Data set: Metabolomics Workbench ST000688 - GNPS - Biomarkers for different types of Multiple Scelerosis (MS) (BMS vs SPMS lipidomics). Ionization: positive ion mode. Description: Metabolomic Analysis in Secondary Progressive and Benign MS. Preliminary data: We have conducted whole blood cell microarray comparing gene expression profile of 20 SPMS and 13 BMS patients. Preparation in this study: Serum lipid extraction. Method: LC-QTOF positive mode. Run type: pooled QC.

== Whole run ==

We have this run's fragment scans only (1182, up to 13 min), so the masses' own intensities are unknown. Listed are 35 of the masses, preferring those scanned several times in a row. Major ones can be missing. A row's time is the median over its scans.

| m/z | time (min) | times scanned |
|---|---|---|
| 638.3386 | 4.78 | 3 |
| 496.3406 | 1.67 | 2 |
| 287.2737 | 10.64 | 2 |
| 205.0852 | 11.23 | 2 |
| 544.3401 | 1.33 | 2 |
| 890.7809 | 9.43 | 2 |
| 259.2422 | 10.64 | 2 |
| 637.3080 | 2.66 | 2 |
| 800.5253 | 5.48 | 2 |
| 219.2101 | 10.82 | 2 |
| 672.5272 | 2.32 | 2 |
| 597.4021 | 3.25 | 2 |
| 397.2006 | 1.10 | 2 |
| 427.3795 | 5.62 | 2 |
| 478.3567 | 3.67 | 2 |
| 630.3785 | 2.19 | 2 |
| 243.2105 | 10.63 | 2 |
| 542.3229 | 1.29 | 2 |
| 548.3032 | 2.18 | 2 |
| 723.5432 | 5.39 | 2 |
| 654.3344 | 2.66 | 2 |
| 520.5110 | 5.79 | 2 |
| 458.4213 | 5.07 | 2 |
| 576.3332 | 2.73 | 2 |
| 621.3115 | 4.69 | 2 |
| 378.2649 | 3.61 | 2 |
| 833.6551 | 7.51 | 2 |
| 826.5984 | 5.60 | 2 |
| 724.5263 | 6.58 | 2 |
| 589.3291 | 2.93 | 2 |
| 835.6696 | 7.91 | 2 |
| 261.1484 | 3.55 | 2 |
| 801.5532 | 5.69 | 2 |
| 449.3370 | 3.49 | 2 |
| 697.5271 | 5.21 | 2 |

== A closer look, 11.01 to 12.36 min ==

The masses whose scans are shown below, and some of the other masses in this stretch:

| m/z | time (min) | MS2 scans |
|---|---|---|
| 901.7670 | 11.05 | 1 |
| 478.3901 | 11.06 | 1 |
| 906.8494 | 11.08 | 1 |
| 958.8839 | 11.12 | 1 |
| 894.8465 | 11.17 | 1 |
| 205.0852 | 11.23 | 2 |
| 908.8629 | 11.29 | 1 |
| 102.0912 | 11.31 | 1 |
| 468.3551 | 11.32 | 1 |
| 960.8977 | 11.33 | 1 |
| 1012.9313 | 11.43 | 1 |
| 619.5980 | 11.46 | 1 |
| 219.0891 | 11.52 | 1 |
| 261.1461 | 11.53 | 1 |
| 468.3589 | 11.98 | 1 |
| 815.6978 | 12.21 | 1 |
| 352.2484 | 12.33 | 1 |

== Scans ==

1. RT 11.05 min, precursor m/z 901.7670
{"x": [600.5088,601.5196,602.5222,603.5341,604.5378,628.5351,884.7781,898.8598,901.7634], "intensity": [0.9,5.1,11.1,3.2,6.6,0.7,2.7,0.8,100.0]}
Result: The ion is C55H106KO6+. Another ion of the same compound would help confirm this.

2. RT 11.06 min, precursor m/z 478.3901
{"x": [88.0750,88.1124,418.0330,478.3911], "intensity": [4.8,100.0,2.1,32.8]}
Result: Ion formula probably C29H52NO4+. Class: Steroids and steroid derivatives.
Peak formulas, by exact mass: 478.3911: C29H52NO4+ precursor | 88.1124: C5H14N+ | 88.0750: C4H10NO+

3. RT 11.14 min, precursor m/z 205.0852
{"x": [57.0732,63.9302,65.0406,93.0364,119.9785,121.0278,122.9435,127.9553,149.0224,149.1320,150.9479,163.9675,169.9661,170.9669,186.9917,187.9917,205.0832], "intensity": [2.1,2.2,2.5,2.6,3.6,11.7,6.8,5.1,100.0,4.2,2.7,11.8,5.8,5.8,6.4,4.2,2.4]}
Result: Likely Monobutyl phthalate, CCCCOC(=O)c1ccccc1C(=O)O or a close isomer (C12H14O4, [M+H-H2O]+). Class: Benzene and substituted derivatives.
Peak formulas, by exact mass: 149.0224: C8H5O3+ (loss of C4H8) | 121.0278: C7H5O2+ (loss of C5H8O)
Chance of each structure for C12H14O4 [M+H-H2O]+: Monobutyl phthalate, CCCCOC(=O)c1ccccc1C(=O)O (39%) | not listed (61%)

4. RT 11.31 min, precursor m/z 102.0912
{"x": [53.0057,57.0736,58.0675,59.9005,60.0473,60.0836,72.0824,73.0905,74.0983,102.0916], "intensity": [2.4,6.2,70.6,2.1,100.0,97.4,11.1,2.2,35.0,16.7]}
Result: Ion formula probably C5H12NO+. Some main peaks are unassigned, so the spectrum may be mixed.

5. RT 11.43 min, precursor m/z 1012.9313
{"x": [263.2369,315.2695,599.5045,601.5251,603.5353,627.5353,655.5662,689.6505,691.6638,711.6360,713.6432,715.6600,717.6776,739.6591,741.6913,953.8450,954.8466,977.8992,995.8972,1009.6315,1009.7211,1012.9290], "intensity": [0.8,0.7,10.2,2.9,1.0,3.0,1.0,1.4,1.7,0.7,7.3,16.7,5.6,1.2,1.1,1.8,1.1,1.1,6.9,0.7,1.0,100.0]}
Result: triacylglycerol; TG 62:4; C65H118O6; [M+NH4]+.
Peak formulas, by exact mass: 1012.9290: C65H122NO6+ precursor | 995.8972: C65H119O6+ (loss of NH3) | 954.8466: C61H112NO6+ (loss of C4H10) | 953.8450: C62H113O6+ (loss of C3H9N) | 741.6913: C46H93O6+ | 739.6591: C49H87O4+ | 717.6776: C47H89O4+ | 715.6600: C47H87O4+ | 713.6432: C47H85O4+ | 655.5662: C43H75O4+ | 627.5353: C41H71O4+ | 603.5353: C39H71O4+ | 599.5045: C39H67O4+ | 315.2695: C22H35O+ | 263.2369: C18H31O+

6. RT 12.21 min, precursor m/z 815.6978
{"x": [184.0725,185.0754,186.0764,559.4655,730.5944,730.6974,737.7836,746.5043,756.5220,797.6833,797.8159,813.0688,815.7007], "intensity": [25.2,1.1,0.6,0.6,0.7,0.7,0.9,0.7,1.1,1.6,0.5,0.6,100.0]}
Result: Fragments are those of a sphingomyelin. Mass fits SM 42:1;O2, C47H95N2O6P, as [M+H]+.
Peak formulas, by exact mass: 815.7007: C47H96N2O6P+ precursor | 797.6833: C47H94N2O5P+ (loss of H2O) | 184.0725: C5H15NO4P+

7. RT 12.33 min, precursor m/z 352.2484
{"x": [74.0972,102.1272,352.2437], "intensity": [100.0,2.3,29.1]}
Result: The ion is C20H34NO4+.
Peak formulas, by exact mass: 352.2437: C20H34NO4+ precursor | 74.0972: C4H12N+

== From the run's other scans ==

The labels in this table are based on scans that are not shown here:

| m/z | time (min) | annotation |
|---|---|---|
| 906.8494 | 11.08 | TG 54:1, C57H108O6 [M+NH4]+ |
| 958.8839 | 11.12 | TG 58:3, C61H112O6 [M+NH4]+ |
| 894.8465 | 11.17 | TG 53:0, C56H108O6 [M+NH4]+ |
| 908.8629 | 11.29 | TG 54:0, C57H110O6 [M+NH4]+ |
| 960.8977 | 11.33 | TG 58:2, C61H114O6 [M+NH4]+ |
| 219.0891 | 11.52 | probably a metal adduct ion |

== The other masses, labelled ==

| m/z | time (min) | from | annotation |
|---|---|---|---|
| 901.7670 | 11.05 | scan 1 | probably C55H106KO6+ |
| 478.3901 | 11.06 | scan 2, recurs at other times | tentatively C29H52NO4+ (perhaps background, or a peak's tail) |
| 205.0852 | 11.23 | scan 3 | likely Monobutyl phthalate or an isomer, C12H14O4 [M+H-H2O]+, usually a lab contaminant |
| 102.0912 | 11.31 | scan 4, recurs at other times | tentatively C5H12NO+ (the spectrum may be mixed) (perhaps background, or a peak's tail) |
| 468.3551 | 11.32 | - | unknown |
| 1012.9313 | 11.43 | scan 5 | TG 62:4, C65H118O6 [M+NH4]+ |
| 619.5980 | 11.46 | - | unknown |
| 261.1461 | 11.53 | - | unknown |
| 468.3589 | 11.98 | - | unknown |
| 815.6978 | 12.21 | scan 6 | SM 42:1;O2, C47H95N2O6P [M+H]+ |
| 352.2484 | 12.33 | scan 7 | C20H34NO4+ |